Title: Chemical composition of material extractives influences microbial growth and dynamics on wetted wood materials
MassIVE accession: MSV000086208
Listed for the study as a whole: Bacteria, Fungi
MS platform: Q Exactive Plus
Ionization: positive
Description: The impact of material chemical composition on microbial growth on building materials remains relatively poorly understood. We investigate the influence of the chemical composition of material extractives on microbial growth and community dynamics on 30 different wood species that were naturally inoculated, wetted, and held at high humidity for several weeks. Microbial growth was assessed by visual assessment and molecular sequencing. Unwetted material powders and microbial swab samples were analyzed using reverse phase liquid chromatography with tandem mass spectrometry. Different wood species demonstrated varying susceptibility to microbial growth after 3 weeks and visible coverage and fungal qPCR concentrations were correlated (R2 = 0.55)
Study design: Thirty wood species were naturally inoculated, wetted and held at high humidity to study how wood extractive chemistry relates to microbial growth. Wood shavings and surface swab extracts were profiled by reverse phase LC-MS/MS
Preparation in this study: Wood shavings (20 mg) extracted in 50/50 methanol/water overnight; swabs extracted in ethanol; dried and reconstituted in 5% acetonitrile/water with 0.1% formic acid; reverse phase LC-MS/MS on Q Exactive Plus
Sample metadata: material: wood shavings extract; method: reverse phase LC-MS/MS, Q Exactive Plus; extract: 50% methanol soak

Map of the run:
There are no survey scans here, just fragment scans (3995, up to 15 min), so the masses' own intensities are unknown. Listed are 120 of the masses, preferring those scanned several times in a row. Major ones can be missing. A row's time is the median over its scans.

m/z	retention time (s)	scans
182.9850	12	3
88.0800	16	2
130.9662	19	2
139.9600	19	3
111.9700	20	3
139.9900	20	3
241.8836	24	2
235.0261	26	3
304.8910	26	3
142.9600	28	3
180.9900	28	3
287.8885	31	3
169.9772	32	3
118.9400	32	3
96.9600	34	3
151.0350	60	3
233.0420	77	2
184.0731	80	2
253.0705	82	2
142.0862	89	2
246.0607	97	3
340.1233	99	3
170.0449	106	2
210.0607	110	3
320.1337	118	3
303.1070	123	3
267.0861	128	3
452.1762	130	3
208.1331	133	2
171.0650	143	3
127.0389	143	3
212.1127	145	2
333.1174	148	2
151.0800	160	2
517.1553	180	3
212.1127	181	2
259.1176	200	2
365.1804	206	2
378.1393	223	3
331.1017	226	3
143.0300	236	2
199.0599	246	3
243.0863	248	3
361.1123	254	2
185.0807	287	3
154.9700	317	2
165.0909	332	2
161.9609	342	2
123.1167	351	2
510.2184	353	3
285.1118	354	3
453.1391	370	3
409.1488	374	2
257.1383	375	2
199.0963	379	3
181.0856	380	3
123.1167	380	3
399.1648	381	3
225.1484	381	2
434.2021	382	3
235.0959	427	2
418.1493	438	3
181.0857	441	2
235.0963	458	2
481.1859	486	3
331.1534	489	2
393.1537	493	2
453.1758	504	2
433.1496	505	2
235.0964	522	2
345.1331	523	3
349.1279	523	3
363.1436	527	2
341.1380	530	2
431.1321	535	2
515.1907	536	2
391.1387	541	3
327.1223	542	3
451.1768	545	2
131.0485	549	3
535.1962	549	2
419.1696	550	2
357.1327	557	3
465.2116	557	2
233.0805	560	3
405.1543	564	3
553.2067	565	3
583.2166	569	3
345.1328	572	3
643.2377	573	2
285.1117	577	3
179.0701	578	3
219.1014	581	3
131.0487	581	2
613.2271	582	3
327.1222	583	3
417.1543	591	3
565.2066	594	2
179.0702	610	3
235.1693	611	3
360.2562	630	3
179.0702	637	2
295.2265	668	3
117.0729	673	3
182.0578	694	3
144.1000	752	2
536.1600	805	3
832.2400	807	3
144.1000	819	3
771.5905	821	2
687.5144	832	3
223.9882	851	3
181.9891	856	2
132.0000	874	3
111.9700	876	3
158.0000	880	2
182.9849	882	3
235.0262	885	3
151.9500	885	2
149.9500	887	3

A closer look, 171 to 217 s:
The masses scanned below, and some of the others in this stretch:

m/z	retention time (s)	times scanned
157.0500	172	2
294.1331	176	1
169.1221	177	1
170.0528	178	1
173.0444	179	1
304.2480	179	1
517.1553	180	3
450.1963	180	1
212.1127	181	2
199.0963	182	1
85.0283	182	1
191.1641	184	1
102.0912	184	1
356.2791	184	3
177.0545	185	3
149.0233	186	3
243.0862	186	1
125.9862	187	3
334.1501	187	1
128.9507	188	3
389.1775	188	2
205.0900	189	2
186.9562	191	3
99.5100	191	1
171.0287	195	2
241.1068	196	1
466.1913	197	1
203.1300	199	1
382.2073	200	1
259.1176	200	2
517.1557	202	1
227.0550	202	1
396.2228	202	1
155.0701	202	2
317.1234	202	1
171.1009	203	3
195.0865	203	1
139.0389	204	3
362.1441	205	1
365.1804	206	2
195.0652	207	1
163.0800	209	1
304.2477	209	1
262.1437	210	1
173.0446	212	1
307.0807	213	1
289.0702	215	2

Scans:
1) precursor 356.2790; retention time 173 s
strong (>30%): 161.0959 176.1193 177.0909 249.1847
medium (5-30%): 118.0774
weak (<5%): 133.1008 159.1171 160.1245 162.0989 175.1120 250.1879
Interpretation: Tentatively 1,4-bis(2-tert-butylperoxypropan-2-yl)benzene, CC(C)(C)OOC(C)(C)c1ccc(C(C)(C)OOC(C)(C)C)cc1 (C20H34O4, [M+NH4]+).
Chance of each structure for C20H34O4 [M+NH4]+: 1,4-bis(2-tert-butylperoxypropan-2-yl)benzene, CC(C)(C)OOC(C)(C)c1ccc(C(C)(C)OOC(C)(C)C)cc1 0.57; none of these 0.43
Assigned peaks: 177.0909 C11H13O2+; 176.1193 C12H16O+•; 161.0959 C11H13O+; 118.0774 C9H10+•

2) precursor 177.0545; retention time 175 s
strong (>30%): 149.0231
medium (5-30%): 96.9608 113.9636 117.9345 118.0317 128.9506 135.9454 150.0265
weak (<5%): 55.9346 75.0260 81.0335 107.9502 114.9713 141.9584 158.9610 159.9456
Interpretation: Tentatively Monoethyl phthalate, CCOC(=O)c1ccccc1C(=O)O (C10H10O4, [M+H-H2O]+).
Chance of each structure for C10H10O4 [M+H-H2O]+: Monoethyl phthalate, CCOC(=O)c1ccccc1C(=O)O 0.52; none of these 0.48
Assigned peaks: 149.0231 C8H5O3+ (C2H4 lost)

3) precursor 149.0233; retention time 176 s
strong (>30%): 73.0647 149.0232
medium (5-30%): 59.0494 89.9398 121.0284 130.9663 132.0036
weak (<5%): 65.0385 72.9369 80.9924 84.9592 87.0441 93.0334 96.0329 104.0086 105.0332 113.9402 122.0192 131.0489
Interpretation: Tentative composition C8H5O3+. May be an in-source fragment.

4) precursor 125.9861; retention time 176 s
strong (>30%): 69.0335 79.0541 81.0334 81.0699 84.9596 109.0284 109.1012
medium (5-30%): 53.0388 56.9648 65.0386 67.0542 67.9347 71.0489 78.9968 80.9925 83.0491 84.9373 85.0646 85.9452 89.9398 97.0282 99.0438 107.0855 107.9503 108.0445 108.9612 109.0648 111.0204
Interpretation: Formula: undetermined. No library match.

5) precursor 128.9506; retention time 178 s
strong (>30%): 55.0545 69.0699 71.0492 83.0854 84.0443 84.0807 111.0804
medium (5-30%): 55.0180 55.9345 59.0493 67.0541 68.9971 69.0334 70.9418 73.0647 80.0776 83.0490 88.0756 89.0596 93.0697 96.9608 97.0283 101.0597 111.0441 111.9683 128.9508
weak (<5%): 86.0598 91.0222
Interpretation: Formula: undetermined. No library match.

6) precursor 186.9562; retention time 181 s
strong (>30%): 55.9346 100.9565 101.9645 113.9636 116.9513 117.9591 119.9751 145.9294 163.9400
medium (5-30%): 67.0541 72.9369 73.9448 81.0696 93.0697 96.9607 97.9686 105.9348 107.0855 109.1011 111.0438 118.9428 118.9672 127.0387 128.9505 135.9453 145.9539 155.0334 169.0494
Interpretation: Reads as inorganic or metal-containing ion.

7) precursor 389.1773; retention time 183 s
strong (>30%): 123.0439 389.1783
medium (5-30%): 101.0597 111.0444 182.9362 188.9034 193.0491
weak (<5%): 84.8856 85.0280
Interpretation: Fragments with one fitting formula: 111.0444 C6H7O2+, 85.0280 C4H5O2+. Formula candidates: C16H30NaO9+ 0.22; C22H29O4S+ 0.18. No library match.

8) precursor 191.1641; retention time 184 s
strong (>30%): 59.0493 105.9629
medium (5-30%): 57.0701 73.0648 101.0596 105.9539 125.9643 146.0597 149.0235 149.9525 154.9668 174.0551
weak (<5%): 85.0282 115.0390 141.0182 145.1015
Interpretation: C10H23O3+; most likely C10H22O3 as [M+H]+. No structure assigned. Likely class: Organooxygen compounds.
Chance of each structure for C10H22O3 [M+H]+: 1-(1-butoxypropan-2-yloxy)propan-2-ol, CCCCOCC(C)OCC(C)O 0.18; 2-(2-butoxypropoxy)propan-1-ol, CCCCOC(C)COC(C)CO 0.05; none of these 0.77
Assigned peaks: 101.0596 C5H9O2+; 73.0648 C4H9O+ (C6H14O2 lost); 59.0493 C3H7O+ (C7H16O2 lost); 57.0701 C4H9+ (C6H14O3 lost)

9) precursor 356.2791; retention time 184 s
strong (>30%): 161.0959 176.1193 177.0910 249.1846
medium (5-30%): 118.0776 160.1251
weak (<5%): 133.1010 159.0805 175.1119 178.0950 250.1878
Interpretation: Tentatively 1,4-bis(2-tert-butylperoxypropan-2-yl)benzene, CC(C)(C)OOC(C)(C)c1ccc(C(C)(C)OOC(C)(C)C)cc1 (C20H34O4, [M+NH4]+).
Chance of each structure for C20H34O4 [M+NH4]+: 1,4-bis(2-tert-butylperoxypropan-2-yl)benzene, CC(C)(C)OOC(C)(C)c1ccc(C(C)(C)OOC(C)(C)C)cc1 0.57; none of these 0.43
Assigned peaks: 177.0910 C11H13O2+; 176.1193 C12H16O+•; 161.0959 C11H13O+; 118.0776 C9H10+•

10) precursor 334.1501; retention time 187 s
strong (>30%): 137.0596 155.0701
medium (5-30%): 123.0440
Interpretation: C14H24NO8+; most likely C14H20O8 as [M+NH4]+. No structure assigned. Likely class: Organooxygen compounds.
Assigned peaks: 155.0701 C8H11O3+ (C6H13NO5 lost); 137.0596 C8H9O2+ (C6H15NO6 lost); 123.0440 C7H7O2+

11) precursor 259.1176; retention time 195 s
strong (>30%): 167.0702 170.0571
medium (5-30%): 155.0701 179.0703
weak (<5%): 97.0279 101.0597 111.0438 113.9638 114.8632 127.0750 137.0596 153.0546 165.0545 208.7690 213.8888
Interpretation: C12H19O6+; most likely C12H18O6 as [M+H]+. No structure assigned. Likely class: Benzene and substituted derivatives.
Assigned peaks: 179.0703 C10H11O3+; 170.0571 C8H10O4+•; 167.0702 C9H11O3+ (C3H8O3 lost); 165.0545 C9H9O3+; 155.0701 C8H11O3+ (C4H8O3 lost); 111.0438 C6H7O2+ (C6H12O4 lost); 97.0279 C5H5O2+ (C7H14O4 lost)

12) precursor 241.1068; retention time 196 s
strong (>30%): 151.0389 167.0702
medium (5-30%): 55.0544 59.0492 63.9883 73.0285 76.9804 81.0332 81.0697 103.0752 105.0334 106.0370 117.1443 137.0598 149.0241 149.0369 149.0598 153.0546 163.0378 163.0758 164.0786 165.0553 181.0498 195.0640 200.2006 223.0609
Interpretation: C12H17O5+; most likely C12H16O5 as [M+H]+. No structure assigned.
Assigned peaks: 195.0640 C10H11O4+ (C2H6O lost); 181.0498 C9H9O4+ (C3H8O lost); 167.0702 C9H11O3+ (C3H6O2 lost); 165.0553 C9H9O3+ (C3H8O2 lost); 163.0758 C10H11O2+ (C2H6O3 lost); 153.0546 C8H9O3+ (C4H8O2 lost); 151.0389 C8H7O3+ (C4H10O2 lost); 149.0598 C9H9O2+ (C3H8O3 lost); 137.0598 C8H9O2+ (C4H8O3 lost); 105.0334 C7H5O+ (C5H12O4 lost); 103.0752 C5H11O2+ (C7H6O3 lost); 81.0697 C6H9+ (C6H8O5 lost); 81.0332 C5H5O+ (C7H12O4 lost); 73.0285 C3H5O2+ (C9H12O3 lost); 59.0492 C3H7O+ (C9H10O4 lost); 55.0544 C4H7+ (C8H10O5 lost)

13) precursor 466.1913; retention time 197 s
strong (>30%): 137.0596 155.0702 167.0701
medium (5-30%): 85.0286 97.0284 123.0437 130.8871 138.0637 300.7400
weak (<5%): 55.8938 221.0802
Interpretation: Tentative composition C19H32NO12+.
Assigned peaks: 221.0802 C12H13O4+; 167.0701 C9H11O3+; 155.0702 C8H11O3+; 137.0596 C8H9O2+; 123.0437 C7H7O2+; 97.0284 C5H5O2+; 85.0286 C4H5O2+

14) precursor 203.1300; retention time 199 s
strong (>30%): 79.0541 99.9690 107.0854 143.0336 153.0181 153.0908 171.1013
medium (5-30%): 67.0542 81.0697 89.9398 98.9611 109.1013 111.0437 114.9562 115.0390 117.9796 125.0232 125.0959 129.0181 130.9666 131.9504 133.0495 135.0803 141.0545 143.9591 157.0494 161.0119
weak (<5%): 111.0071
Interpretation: Fragments with one fitting formula: 109.1013 C8H13+, 81.0697 C6H9+, 67.0542 C5H7+. Formula: undetermined. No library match.

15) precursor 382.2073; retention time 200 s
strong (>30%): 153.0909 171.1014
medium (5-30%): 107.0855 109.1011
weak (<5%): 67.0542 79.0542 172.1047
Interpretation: C16H32NO9+; most likely C16H28O9 as [M+NH4]+. No structure assigned.
Assigned peaks: 171.1014 C9H15O3+; 153.0909 C9H13O2+; 109.1011 C8H13+; 107.0855 C8H11+

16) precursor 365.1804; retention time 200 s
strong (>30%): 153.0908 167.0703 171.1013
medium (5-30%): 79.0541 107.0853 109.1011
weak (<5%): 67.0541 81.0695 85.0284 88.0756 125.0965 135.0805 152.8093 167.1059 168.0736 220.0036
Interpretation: The ion is C16H29O9+. Another ion of the same compound would help confirm this.
Assigned peaks: 171.1013 C9H15O3+ (C7H14O6 lost); 167.0703 C9H11O3+; 153.0908 C9H13O2+; 135.0805 C9H11O+; 109.1011 C8H13+; 107.0853 C8H11+; 81.0695 C6H9+; 79.0541 C6H7+; 67.0541 C5H7+

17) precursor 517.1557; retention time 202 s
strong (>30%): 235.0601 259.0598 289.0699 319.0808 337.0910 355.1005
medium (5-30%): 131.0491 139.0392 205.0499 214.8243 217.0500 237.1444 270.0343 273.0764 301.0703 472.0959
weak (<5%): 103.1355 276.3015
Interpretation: C22H29O14+; most likely C22H28O14 as [M+H]+. No structure assigned.
Assigned peaks: 355.1005 C16H19O9+ (C6H10O5 lost); 337.0910 C16H17O8+ (C6H12O6 lost); 319.0808 C16H15O7+ (C6H14O7 lost); 289.0699 C15H13O6+; 273.0764 C15H13O5+; 259.0598 C14H11O5+; 235.0601 C12H11O5+; 217.0500 C12H9O4+; 205.0499 C11H9O4+; 139.0392 C7H7O3+; 131.0491 C9H7O+

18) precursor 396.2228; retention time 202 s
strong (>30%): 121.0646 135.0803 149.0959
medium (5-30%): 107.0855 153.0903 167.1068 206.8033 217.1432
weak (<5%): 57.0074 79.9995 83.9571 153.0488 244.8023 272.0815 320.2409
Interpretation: C17H34NO9+; most likely C17H30O9 as [M+NH4]+. No structure assigned.
Assigned peaks: 217.1432 C11H21O4+ (C6H13NO5 lost); 167.1068 C10H15O2+; 153.0903 C9H13O2+; 149.0959 C10H13O+; 135.0803 C9H11O+; 121.0646 C8H9O+; 107.0855 C8H11+

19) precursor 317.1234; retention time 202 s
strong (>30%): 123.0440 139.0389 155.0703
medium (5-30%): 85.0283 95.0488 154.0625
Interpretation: C14H21O8+; most likely C14H20O8 as [M+H]+. No structure assigned.
Chance of each structure for C14H20O8 [M+H]+: 3,4-Dimethoxyphenyl beta-D-glucoside, COc1ccc(OC2OC(CO)C(O)C(O)C2O)cc1OC 0.16; none of these 0.84
Assigned peaks: 155.0703 C8H11O3+ (C6H10O5 lost); 154.0625 C8H10O3+•; 139.0389 C7H7O3+ (C7H14O5 lost); 123.0440 C7H7O2+ (C7H14O6 lost); 95.0488 C6H7O+; 85.0283 C4H5O2+

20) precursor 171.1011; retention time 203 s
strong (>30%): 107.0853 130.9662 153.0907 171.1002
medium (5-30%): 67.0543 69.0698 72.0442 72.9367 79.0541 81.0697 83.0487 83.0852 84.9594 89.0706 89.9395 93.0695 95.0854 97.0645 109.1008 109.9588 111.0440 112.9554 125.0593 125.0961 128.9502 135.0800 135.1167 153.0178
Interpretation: C9H15O3+; most likely C9H14O3 as [M+H]+. No structure assigned.
Assigned peaks: 171.1002 C9H15O3+ (precursor); 153.0907 C9H13O2+ (H2O lost); 135.0800 C9H11O+ (2 H2O lost); 125.0961 C8H13O+ (CH2O2 lost); 125.0593 C7H9O2+ (C2H6O lost); 111.0440 C6H7O2+ (C3H8O lost); 109.1008 C8H13+ (CH2O3 lost); 107.0853 C8H11+ (CH2O2 + H2O lost); 97.0645 C6H9O+ (C3H6O2 lost); 95.0854 C7H11+ (C2H4O3 lost); 93.0695 C7H9+ (C2H6O3 lost); 83.0852 C6H11+ (C3H4O3 lost); 83.0487 C5H7O+ (C4H8O2 lost); 81.0697 C6H9+ (C3H6O3 lost); 79.0541 C6H7+ (C3H8O3 lost); 69.0698 C5H9+ (C4H6O3 lost); 67.0543 C5H7+ (C4H8O3 lost)

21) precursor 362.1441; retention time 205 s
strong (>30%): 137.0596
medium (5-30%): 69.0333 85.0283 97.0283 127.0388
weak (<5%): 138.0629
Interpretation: C15H24NO9+; most likely C15H20O9 as [M+NH4]+. No structure assigned.
Assigned peaks: 137.0596 C8H9O2+; 127.0388 C6H7O3+; 97.0283 C5H5O2+; 85.0283 C4H5O2+; 69.0333 C4H5O+

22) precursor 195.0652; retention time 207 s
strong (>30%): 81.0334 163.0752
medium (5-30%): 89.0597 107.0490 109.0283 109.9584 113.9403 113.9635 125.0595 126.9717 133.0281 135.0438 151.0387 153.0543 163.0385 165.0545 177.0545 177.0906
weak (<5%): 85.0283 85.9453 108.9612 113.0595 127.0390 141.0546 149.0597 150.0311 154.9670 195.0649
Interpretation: The ion is C10H11O4+.
Assigned peaks: 195.0649 C10H11O4+ (precursor); 177.0545 C10H9O3+ (H2O lost); 165.0545 C9H9O3+ (CH2O lost); 163.0385 C9H7O3+ (CH4O lost); 153.0543 C8H9O3+ (C2H2O lost); 151.0387 C8H7O3+ (C2H4O lost); 149.0597 C9H9O2+ (CH2O2 lost); 141.0546 C7H9O3+ (C3H2O lost); 135.0438 C8H7O2+ (C2H4O2 lost); 133.0281 C8H5O2+ (C2H6O2 lost); 127.0390 C6H7O3+ (C4H4O lost); 125.0595 C7H9O2+ (C3H2O2 lost); 113.0595 C6H9O2+ (C4H2O2 lost); 109.0283 C6H5O2+ (C4H6O2 lost); 107.0490 C7H7O+ (C3H4O3 lost); 85.0283 C4H5O2+ (C6H6O2 lost); 81.0334 C5H5O+ (C5H6O3 lost)

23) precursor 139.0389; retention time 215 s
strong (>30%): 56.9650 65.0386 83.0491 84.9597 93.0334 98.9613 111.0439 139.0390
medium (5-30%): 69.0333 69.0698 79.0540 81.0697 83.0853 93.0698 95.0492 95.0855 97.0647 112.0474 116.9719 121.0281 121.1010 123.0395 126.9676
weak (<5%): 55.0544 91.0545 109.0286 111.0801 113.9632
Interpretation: The ion is C7H7O3+.
Assigned peaks: 139.0390 C7H7O3+ (precursor); 121.0281 C7H5O2+ (H2O lost); 111.0439 C6H7O2+ (CO lost); 109.0286 C6H5O2+ (CH2O lost); 95.0492 C6H7O+ (CO2 lost); 93.0334 C6H5O+ (CH2O2 lost); 83.0491 C5H7O+ (C2O2 lost); 69.0333 C4H5O+ (C3H2O2 lost); 65.0386 C5H5+ (C2H2O3 lost); 55.0544 C4H7+ (C3O3 lost)

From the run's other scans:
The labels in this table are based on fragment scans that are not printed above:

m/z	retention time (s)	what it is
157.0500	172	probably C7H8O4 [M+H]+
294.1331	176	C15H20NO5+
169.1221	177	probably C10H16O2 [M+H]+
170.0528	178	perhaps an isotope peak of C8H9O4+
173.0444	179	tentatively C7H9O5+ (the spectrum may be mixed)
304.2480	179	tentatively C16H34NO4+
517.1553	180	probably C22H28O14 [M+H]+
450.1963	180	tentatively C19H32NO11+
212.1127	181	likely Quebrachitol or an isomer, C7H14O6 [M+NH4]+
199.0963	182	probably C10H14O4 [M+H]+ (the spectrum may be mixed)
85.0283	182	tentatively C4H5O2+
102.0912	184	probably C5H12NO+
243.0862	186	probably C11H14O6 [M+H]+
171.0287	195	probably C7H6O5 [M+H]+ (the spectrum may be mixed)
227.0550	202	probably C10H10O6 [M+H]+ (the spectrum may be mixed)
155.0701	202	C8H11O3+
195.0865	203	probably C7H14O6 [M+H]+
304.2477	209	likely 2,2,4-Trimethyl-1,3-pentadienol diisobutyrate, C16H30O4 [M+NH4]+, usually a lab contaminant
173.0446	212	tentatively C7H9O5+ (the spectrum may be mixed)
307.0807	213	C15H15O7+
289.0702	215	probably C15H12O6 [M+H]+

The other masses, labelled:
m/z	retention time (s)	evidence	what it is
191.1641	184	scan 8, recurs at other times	probably C10H22O3 [M+H]+ (perhaps background, or a peak's tail)
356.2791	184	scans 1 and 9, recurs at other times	tentatively 1,4-bis(2-tert-butylperoxypropan-2-yl)benzene, C20H34O4 [M+NH4]+, usually a lab contaminant (perhaps background, or a peak's tail)
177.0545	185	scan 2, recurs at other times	tentatively Monoethyl phthalate, C10H10O4 [M+H-H2O]+, usually a lab contaminant (perhaps background, or a peak's tail)
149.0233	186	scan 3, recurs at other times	tentatively C8H5O3+ (perhaps background, or a peak's tail)
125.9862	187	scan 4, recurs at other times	unlabelled (perhaps background, or a peak's tail)
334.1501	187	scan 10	probably C14H20O8 [M+NH4]+
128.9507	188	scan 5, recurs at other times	unlabelled (perhaps background, or a peak's tail)
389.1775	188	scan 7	unlabelled
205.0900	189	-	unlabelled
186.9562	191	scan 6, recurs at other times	probably an inorganic or metal-containing ion (perhaps background, or a peak's tail)
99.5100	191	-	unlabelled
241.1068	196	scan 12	probably C12H16O5 [M+H]+
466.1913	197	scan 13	tentatively C19H32NO12+
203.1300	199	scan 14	unlabelled
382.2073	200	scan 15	probably C16H28O9 [M+NH4]+
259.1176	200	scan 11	probably C12H18O6 [M+H]+
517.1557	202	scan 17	probably C22H28O14 [M+H]+
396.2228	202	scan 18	probably C17H30O9 [M+NH4]+
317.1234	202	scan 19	probably C14H20O8 [M+H]+
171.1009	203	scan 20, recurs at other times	probably C9H14O3 [M+H]+ (perhaps background, or a peak's tail)
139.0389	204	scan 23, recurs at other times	C7H7O3+ (perhaps background, or a peak's tail)
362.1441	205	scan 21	probably C15H20O9 [M+NH4]+
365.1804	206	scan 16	probably C16H29O9+
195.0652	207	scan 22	C10H11O4+
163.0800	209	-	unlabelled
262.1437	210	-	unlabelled